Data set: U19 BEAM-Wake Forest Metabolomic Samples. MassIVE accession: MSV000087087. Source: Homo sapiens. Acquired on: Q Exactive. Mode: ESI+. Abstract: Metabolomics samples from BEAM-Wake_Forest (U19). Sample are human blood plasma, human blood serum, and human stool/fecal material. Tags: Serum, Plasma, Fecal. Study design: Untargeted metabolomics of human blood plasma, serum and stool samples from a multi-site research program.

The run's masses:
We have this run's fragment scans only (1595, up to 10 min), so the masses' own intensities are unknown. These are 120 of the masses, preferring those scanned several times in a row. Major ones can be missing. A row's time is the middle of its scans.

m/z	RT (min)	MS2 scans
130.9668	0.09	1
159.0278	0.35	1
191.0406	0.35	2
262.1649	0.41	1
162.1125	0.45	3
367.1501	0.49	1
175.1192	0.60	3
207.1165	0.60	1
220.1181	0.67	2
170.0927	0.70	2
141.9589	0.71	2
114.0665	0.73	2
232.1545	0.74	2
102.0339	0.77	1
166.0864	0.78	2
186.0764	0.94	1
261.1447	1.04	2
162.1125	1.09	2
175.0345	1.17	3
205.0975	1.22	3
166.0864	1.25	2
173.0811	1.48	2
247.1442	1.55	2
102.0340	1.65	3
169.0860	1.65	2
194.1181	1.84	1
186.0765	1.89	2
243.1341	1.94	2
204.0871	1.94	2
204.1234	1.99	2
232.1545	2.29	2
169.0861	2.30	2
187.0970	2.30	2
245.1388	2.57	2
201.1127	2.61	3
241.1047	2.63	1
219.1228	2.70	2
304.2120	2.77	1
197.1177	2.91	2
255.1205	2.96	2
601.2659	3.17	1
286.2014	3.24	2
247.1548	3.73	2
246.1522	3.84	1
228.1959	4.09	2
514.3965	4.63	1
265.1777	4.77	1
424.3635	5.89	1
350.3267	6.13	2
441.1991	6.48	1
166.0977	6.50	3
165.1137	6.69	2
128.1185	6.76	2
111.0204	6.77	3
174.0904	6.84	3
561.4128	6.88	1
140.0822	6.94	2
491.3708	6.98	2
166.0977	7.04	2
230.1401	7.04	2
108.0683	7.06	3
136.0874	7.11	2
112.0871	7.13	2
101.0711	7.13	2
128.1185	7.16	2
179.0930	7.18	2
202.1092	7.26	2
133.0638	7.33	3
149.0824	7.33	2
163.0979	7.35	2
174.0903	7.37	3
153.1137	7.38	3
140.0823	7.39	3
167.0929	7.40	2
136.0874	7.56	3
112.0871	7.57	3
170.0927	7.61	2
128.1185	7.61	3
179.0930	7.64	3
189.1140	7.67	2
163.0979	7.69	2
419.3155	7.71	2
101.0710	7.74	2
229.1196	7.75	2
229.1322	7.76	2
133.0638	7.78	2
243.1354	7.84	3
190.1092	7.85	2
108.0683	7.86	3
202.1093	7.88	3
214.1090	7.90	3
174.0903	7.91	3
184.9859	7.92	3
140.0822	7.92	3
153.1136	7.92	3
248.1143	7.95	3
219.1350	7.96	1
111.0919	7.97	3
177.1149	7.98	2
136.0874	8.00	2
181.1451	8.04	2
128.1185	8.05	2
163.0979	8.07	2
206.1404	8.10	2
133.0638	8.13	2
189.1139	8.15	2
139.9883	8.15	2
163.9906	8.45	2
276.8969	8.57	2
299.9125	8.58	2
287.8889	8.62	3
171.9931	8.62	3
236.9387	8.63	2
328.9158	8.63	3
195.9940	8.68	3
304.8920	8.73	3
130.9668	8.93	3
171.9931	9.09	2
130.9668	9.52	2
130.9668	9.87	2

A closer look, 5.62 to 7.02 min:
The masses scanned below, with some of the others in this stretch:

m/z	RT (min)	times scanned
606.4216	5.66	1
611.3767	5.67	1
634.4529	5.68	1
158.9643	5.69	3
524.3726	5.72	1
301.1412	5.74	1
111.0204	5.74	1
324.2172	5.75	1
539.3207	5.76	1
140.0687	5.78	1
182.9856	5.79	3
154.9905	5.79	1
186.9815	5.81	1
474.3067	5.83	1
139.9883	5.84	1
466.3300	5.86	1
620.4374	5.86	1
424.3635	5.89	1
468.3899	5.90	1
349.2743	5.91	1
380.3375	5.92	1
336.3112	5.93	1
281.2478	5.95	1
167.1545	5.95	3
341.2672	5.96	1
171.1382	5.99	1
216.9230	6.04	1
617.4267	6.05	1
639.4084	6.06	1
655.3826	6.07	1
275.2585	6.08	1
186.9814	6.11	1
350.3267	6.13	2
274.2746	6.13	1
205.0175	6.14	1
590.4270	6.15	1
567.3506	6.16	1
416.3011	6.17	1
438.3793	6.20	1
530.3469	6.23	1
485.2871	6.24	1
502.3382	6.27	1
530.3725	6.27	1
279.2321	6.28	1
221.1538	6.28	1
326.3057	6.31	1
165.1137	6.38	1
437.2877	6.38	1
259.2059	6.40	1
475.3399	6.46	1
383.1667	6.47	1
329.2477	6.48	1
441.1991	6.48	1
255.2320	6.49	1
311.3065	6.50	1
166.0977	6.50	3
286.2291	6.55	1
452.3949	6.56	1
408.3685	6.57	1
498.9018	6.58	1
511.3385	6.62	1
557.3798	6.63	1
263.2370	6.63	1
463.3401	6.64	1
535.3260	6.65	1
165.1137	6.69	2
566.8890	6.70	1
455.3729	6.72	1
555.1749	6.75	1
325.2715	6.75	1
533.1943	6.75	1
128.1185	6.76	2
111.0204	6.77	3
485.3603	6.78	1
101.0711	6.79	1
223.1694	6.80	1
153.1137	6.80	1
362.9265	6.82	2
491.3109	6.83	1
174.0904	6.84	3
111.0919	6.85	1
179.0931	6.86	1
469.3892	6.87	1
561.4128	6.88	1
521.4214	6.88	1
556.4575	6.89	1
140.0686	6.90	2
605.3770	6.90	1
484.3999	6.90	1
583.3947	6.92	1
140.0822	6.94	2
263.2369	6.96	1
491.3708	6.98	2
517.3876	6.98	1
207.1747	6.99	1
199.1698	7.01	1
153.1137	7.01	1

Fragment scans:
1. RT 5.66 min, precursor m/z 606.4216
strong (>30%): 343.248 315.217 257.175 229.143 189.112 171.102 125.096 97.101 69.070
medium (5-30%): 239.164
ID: C31H60NO10+; most likely C31H56O10 as [M+NH4]+. No structure assigned.
Peaks: 343.248: C19H35O5+; 315.217: C17H31O5+; 257.175: C14H25O4+; 239.164: C14H23O3+; 229.143: C12H21O4+; 189.112: C9H17O4+; 171.102: C9H15O3+; 125.096: C8H13O+; 97.101: C7H13+; 69.070: C5H9+

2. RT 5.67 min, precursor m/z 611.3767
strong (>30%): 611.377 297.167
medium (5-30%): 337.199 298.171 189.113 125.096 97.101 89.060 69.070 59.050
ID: Comes out with scan 1, and together they fit one molecule, C31H56O10, as [M+NH4]+ there and [M+Na]+ here. The ion is then C31H56NaO10+.
Peaks: 611.377: C31H56NaO10+ precursor; 337.199: C17H30NaO5+; 297.167: C14H26NaO5+; 189.113: C9H17O4+; 125.096: C8H13O+; 97.101: C7H13+; 89.060: C4H9O2+; 69.070: C5H9+; 59.050: C3H7O+

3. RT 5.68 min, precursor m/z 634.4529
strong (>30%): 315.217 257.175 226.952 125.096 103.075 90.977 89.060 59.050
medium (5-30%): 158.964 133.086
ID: C33H64NO10+; most likely C33H60O10 as [M+NH4]+. No structure assigned.
Peaks: 315.217: C17H31O5+; 257.175: C14H25O4+; 133.086: C6H13O3+; 125.096: C8H13O+; 103.075: C5H11O2+; 89.060: C4H9O2+; 59.050: C3H7O+

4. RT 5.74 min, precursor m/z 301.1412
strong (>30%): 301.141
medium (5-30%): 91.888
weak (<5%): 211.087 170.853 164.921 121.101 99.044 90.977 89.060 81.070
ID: Best ion formula, uncertain: C16H22NaO4+. This scan alone may not settle the call.

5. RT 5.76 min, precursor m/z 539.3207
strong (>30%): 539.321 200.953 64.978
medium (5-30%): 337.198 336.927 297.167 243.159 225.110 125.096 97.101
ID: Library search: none. No confident formula. By mass alone: 125.096 C8H13O+, 97.101 C7H13+.

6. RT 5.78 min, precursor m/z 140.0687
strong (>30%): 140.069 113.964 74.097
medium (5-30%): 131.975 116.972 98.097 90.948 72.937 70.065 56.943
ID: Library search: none. No confident formula. By mass alone: 70.065 C4H8N+. Commonly read as 70.065 (proline immonium), though other structures fit.

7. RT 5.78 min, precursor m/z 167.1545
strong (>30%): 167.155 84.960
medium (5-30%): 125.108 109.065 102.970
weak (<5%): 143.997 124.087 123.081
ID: Best ion formula, uncertain: C10H19N2+. The call may need more than this one scan.

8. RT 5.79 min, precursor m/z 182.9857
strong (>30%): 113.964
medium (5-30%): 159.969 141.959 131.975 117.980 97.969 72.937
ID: Reads as inorganic or metal-containing ion.

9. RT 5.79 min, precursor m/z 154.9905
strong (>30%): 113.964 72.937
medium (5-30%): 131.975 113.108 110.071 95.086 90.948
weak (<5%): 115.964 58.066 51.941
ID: Reads as inorganic or metal-containing ion.

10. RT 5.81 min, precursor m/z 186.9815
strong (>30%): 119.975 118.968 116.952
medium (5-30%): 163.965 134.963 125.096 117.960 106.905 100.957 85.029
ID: Reads as inorganic or metal-containing ion.

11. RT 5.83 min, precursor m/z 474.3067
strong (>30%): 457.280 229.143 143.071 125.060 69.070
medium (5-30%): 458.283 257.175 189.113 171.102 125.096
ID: Tentatively 1,8,15,22-tetraoxacyclooctacosane-2,9,16,23-tetrone, O=C1CCCCCOC(=O)CCCCCOC(=O)CCCCCOC(=O)CCCCCO1 or a related isomer (C24H40O8, [M+NH4]+).
Peaks: 457.280: C24H41O8+ loss of NH3; 257.175: C14H25O4+; 229.143: C12H21O4+; 189.113: C9H17O4+; 171.102: C9H15O3+; 143.071: C7H11O3+; 125.096: C8H13O+; 125.060: C7H9O2+; 69.070: C5H9+

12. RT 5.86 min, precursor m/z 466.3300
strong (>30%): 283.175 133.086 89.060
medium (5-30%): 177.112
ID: Ion formula C23H49NO6P+; adduct and structure open. Likely class: Glycerophospholipids.

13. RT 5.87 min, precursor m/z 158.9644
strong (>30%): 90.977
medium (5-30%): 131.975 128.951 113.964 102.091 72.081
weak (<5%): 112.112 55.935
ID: Reads as salt cluster ion. This scan alone may not settle the call.

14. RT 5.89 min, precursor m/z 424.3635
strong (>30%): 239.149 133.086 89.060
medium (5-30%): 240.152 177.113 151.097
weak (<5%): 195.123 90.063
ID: [M+NH4]+ of C22H46O6; probably Laureth-5, CCCCCCCCCCCCOCCOCCOCCOCCOCCO or a near isomer.
Peaks: 239.149: C10H23O6+; 195.123: C8H19O5+; 151.097: C6H15O4+
Candidates for C22H46O6 [M+NH4]+, with the chance of each: 0.49 Laureth-5, CCCCCCCCCCCCOCCOCCOCCOCCOCCO; 0.17 CCCCCCCCCCC(C)OCCOCCOCCOCCOCCO; 0.09 CCCCCCCCCC(CC)OCCOCCOCCOCCOCCO; 0.04 CCCCCCCC(CCCC)OCCOCCOCCOCCOCCO; 0.21 other

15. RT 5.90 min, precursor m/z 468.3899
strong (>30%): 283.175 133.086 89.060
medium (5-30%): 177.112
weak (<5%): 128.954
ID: C24H54NO7+; most likely C24H50O7 as [M+NH4]+. No structure assigned.
Peaks: 283.175: C12H27O7+
Candidates for C24H50O7 [M+NH4]+, with the chance of each: 0.15 Hexaethylene glycol monododecyl ether, CCCCCCCCCCCCOCCOCCOCCOCCOCCOCCO; 0.05 CCCCCCCCCCC(C)OCCOCCOCCOCCOCCOCCO (in silico); 0.04 CCCCCCCC(CCCC)OCCOCCOCCOCCOCCOCCO; 0.76 other

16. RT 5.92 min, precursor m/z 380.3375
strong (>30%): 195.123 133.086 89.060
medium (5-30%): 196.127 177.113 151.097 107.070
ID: Tentatively 3,6,9,12-Tetraoxatetracosan-1-ol, CCCCCCCCCCCCOCCOCCOCCOCCO or a related isomer (C20H42O5, [M+NH4]+). Likely class: Organooxygen compounds.
Peaks: 195.123: C8H19O5+; 151.097: C6H15O4+; 107.070: C4H11O3+

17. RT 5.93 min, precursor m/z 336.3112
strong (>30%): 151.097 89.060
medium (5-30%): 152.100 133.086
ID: [M+NH4]+ of C18H38O4; probably Triethylene Glycol Monododecyl Ether, CCCCCCCCCCCCOCCOCCOCCO or a near isomer. Likely class: Organooxygen compounds.
Peaks: 151.097: C6H15O4+

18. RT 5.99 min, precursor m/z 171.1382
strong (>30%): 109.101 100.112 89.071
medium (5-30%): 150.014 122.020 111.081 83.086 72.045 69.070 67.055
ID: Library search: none. No confident formula. By mass alone: 111.081 C7H11O+, 109.101 C8H13+, 100.112 C6H14N+, 83.086 C6H11+, 69.070 C5H9+, 67.055 C5H7+.

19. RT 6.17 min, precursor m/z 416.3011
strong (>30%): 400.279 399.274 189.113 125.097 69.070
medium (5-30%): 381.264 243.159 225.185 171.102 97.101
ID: C22H42NO6+; most likely C22H38O6 as [M+NH4]+. No structure assigned.
Peaks: 399.274: C22H39O6+ loss of NH3; 381.264: C22H37O5+ loss of H2O + NH3; 243.159: C13H23O4+; 225.185: C14H25O2+; 189.113: C9H17O4+; 171.102: C9H15O3+; 125.097: C8H13O+; 97.101: C7H13+; 69.070: C5H9+

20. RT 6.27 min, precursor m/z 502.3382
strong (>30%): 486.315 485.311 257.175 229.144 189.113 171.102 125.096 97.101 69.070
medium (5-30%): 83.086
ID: C26H48NO8+; most likely C26H44O8 as [M+NH4]+. No structure assigned.
Peaks: 485.311: C26H45O8+ loss of NH3; 257.175: C14H25O4+; 229.144: C12H21O4+; 189.113: C9H17O4+; 171.102: C9H15O3+; 125.096: C8H13O+; 97.101: C7H13+; 83.086: C6H11+; 69.070: C5H9+

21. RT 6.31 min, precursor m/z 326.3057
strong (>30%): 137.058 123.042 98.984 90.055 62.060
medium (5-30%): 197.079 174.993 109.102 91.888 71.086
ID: [M+H]+ of NAE 18:1, C20H39NO2 (rule-based lipid annotation). Double-bond position and branching are not determined.
Peaks: 109.102: C8H13+; 90.055: C3H8NO2+; 71.086: C5H11+; 62.060: C2H8NO+

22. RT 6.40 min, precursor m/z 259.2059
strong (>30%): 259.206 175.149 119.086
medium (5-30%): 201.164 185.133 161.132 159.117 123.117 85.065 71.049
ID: Ion formula C18H27O+; adduct and structure open. Likely class: Prenol lipids.
Peaks: 259.206: C18H27O+ precursor; 201.164: C15H21+ loss of C3H6O; 185.133: C14H17+ loss of C4H10O; 175.149: C13H19+ loss of C5H8O; 161.132: C12H17+ loss of C6H10O; 159.117: C12H15+; 123.117: C9H15+; 119.086: C9H11+; 85.065: C5H9O+; 71.049: C4H7O+

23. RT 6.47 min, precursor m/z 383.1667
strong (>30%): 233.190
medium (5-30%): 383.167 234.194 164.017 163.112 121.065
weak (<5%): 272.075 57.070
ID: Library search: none. No confident formula. By mass alone: 163.112 C11H15O+, 121.065 C8H9O+.

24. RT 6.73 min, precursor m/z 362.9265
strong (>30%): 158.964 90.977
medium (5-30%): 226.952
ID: Reads as salt cluster ion.

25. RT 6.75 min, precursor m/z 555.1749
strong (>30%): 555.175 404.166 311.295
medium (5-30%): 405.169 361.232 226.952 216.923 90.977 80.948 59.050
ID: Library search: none. No confident formula. By mass alone: 59.050 C3H7O+.

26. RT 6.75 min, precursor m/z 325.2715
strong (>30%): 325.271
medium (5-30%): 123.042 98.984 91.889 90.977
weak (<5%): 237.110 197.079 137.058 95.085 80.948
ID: Ion formula C18H38NaO3+; adduct and structure open. This ion alone may not settle the call.

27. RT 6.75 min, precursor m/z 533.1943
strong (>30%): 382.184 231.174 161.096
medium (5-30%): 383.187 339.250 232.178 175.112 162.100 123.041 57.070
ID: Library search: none. No confident formula. By mass alone: 57.070 C4H9+.

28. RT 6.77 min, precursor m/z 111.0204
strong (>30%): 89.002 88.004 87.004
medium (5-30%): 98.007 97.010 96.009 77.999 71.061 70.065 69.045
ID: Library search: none. No confident formula.

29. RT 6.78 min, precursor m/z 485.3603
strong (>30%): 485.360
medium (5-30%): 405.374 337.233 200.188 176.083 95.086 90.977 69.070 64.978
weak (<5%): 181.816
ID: Ion formula C29H50NaO4+; adduct and structure open. This ion alone may not settle the call.

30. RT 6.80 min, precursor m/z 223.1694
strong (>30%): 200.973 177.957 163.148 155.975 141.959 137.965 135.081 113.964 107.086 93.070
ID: Best ion formula, uncertain: C14H23O2+. Some main peaks are unassigned, so the spectrum may be mixed.

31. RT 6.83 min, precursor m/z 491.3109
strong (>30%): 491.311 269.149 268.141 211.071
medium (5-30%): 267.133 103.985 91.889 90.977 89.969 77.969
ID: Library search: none. No confident formula.

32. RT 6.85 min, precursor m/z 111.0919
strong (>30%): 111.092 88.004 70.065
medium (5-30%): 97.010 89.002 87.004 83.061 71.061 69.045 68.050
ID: Ion formula C6H11N2+; adduct and structure open.

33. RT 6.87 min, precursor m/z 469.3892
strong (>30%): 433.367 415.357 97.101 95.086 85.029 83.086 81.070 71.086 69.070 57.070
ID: Best ion formula, uncertain: C28H53O5+. This ion alone may not settle the call.
Peaks: 433.367: C28H49O3+ loss of 2 H2O; 415.357: C28H47O2+ loss of 3 H2O; 97.101: C7H13+; 95.086: C7H11+; 85.029: C4H5O2+; 83.086: C6H11+; 81.070: C6H9+; 71.086: C5H11+; 69.070: C5H9+; 57.070: C4H9+

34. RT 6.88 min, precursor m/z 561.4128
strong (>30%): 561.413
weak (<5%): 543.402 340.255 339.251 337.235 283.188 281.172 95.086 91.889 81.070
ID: Best ion formula, uncertain: C32H58NaO6+.
Peaks: 561.413: C32H58NaO6+ precursor; 543.402: C32H56NaO5+ loss of H2O; 339.251: C18H36NaO4+; 337.235: C18H34NaO4+; 283.188: C14H28NaO4+; 281.172: C14H26NaO4+; 95.086: C7H11+; 81.070: C6H9+

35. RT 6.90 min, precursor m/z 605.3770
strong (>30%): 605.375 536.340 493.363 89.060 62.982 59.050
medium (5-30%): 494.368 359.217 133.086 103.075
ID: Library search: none. No confident formula. By mass alone: 133.086 C6H13O3+, 103.075 C5H11O2+, 89.060 C4H9O2+, 59.050 C3H7O+. Commonly read as 133.086 (polyethylene glycol unit), 89.060 (polyethylene glycol unit), though other structures fit.

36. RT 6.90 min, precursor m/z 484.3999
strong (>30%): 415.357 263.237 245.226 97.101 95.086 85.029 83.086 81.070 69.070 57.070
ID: Best ion formula, uncertain: C28H54NO5+. The call may need more than this one scan.
Peaks: 263.237: C18H31O+; 245.226: C18H29+; 97.101: C7H13+; 95.086: C7H11+; 85.029: C4H5O2+; 83.086: C6H11+; 81.070: C6H9+; 69.070: C5H9+; 57.070: C4H9+

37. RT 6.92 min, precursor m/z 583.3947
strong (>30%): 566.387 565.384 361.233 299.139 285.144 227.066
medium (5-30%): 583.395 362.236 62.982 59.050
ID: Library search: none. No confident formula. Precursor loses H2O to 565.384. By mass alone: 59.050 C3H7O+.

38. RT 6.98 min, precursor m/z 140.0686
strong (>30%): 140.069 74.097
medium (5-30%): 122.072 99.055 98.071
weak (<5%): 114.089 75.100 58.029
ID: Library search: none. No confident formula. By mass alone: 99.055 C4H7N2O+, 98.071 C4H8N3+.

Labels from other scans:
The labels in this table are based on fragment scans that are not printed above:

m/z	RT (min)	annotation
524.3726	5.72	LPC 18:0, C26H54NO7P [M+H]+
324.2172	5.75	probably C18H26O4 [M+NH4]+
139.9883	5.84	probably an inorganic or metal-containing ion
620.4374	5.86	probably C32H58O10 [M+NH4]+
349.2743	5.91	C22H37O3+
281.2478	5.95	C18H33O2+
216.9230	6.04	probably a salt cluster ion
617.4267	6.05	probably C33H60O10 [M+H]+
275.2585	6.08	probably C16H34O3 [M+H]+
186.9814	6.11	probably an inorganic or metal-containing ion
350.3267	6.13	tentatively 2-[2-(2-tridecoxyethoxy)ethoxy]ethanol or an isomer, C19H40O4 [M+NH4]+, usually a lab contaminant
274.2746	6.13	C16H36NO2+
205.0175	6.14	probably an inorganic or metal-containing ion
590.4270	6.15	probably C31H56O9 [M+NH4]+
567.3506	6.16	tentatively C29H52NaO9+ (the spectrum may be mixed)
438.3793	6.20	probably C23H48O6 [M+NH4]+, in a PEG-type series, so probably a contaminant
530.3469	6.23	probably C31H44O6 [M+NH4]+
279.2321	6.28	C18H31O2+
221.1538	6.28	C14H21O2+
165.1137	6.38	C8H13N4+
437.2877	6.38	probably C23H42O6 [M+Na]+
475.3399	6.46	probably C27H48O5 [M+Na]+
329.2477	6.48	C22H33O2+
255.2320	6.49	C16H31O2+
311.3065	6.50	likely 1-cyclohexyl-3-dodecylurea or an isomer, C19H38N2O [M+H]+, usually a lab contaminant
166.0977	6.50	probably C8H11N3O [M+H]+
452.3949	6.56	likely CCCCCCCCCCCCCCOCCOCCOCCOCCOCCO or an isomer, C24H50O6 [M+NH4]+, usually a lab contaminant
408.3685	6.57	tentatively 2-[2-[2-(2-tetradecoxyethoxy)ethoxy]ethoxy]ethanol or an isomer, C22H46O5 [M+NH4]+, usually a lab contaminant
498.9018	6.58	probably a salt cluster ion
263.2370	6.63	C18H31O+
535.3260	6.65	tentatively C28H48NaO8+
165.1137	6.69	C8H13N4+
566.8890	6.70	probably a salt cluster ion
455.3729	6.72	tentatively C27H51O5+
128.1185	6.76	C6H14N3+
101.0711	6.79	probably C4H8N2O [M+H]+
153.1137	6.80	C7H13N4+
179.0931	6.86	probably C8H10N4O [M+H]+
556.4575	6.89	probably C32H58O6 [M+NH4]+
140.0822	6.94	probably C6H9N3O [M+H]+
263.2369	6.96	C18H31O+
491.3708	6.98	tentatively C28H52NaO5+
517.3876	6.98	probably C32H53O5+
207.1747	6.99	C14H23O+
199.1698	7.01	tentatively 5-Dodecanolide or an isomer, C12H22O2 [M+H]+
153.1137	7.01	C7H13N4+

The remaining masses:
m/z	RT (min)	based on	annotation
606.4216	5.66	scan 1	probably C31H56O10 [M+NH4]+
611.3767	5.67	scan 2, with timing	probably [M+Na]+ of the molecule that gives 606.4216 (C31H56O10)
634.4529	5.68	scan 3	probably C33H60O10 [M+NH4]+
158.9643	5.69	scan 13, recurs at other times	probably a salt cluster ion (perhaps background, or a peak's tail)
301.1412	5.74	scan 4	tentatively C16H22NaO4+
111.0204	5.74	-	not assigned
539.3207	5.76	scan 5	not assigned
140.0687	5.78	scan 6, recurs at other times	not assigned (perhaps background, or a peak's tail)
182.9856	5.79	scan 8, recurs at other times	probably an inorganic or metal-containing ion (perhaps background, or a peak's tail)
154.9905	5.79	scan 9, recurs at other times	probably an inorganic or metal-containing ion (perhaps background, or a peak's tail)
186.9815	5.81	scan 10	probably an inorganic or metal-containing ion
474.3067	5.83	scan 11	tentatively 1,8,15,22-tetraoxacyclooctacosane-2,9,16,23-tetrone or an isomer, C24H40O8 [M+NH4]+, usually a lab contaminant
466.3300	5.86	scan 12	C23H49NO6P+
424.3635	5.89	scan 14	likely Laureth-5 or an isomer, C22H46O6 [M+NH4]+, usually a lab contaminant
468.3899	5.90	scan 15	probably C24H50O7 [M+NH4]+, in a PEG-type series, so probably a contaminant
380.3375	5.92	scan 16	tentatively 3,6,9,12-Tetraoxatetracosan-1-ol or an isomer, C20H42O5 [M+NH4]+, usually a lab contaminant
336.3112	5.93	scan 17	likely Triethylene Glycol Monododecyl Ether or an isomer, C18H38O4 [M+NH4]+, usually a lab contaminant
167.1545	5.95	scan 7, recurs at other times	tentatively C10H19N2+ (perhaps background, or a peak's tail)
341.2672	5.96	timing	probably [M+Na]+ of the molecule that gives 336.3112 (likely Triethylene Glycol Monododecyl Ether or an isomer), usually a lab contaminant
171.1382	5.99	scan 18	not assigned
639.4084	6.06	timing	probably [M+Na]+ of the molecule that gives 617.4267 (C33H60O10)
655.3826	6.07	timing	probably [M+K]+ of the molecule that gives 617.4267 (C33H60O10)
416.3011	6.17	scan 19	probably C22H38O6 [M+NH4]+
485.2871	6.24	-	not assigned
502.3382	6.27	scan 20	probably C26H44O8 [M+NH4]+
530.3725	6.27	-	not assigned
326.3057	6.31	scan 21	NAE 18:1, C20H39NO2 [M+H]+
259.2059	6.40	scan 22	C18H27O+
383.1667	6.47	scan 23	not assigned
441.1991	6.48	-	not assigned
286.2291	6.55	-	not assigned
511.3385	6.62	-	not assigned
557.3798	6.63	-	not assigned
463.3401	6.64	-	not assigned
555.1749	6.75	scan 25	not assigned
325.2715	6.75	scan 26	probably C18H38NaO3+
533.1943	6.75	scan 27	not assigned
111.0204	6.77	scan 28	not assigned
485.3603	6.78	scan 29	probably C29H50NaO4+
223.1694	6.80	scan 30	tentatively C14H23O2+ (the spectrum may be mixed)
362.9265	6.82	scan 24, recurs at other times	probably a salt cluster ion (perhaps background, or a peak's tail)
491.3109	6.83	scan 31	not assigned
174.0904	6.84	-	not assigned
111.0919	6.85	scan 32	probably C6H11N2+
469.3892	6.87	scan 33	tentatively C28H53O5+
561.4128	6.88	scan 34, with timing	probably [M+Na]+ of the molecule that gives 556.4575 (C32H58O6)
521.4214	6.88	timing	probably [M+H-H2O]+ of the molecule that gives 556.4575 (C32H58O6)
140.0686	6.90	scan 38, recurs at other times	not assigned (perhaps background, or a peak's tail)
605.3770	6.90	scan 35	not assigned
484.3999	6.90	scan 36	tentatively C28H54NO5+
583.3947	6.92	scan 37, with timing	probably [M+2Na-H]+ of the molecule that gives 556.4575 (C32H58O6)

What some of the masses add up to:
- At 5.66 min, 2 masses probably come from one molecule, C31H56O10: 606.4216 [M+NH4]+ and 611.3767 [M+Na]+.
- At 5.93 min, 2 masses probably come from one molecule, likely Triethylene Glycol Monododecyl Ether or an isomer (C18H38O4), usually a lab contaminant: 336.3112 [M+NH4]+ and 341.2672 [M+Na]+.
- At 6.05 min, 3 masses probably come from one molecule, C33H60O10: 617.4267 [M+H]+, 639.4084 [M+Na]+ and 655.3826 [M+K]+.
- At 6.89 min, 4 masses probably come from one molecule, C32H58O6: 556.4575 [M+NH4]+, 561.4128 [M+Na]+, 521.4214 [M+H-H2O]+ and 583.3947 [M+2Na-H]+.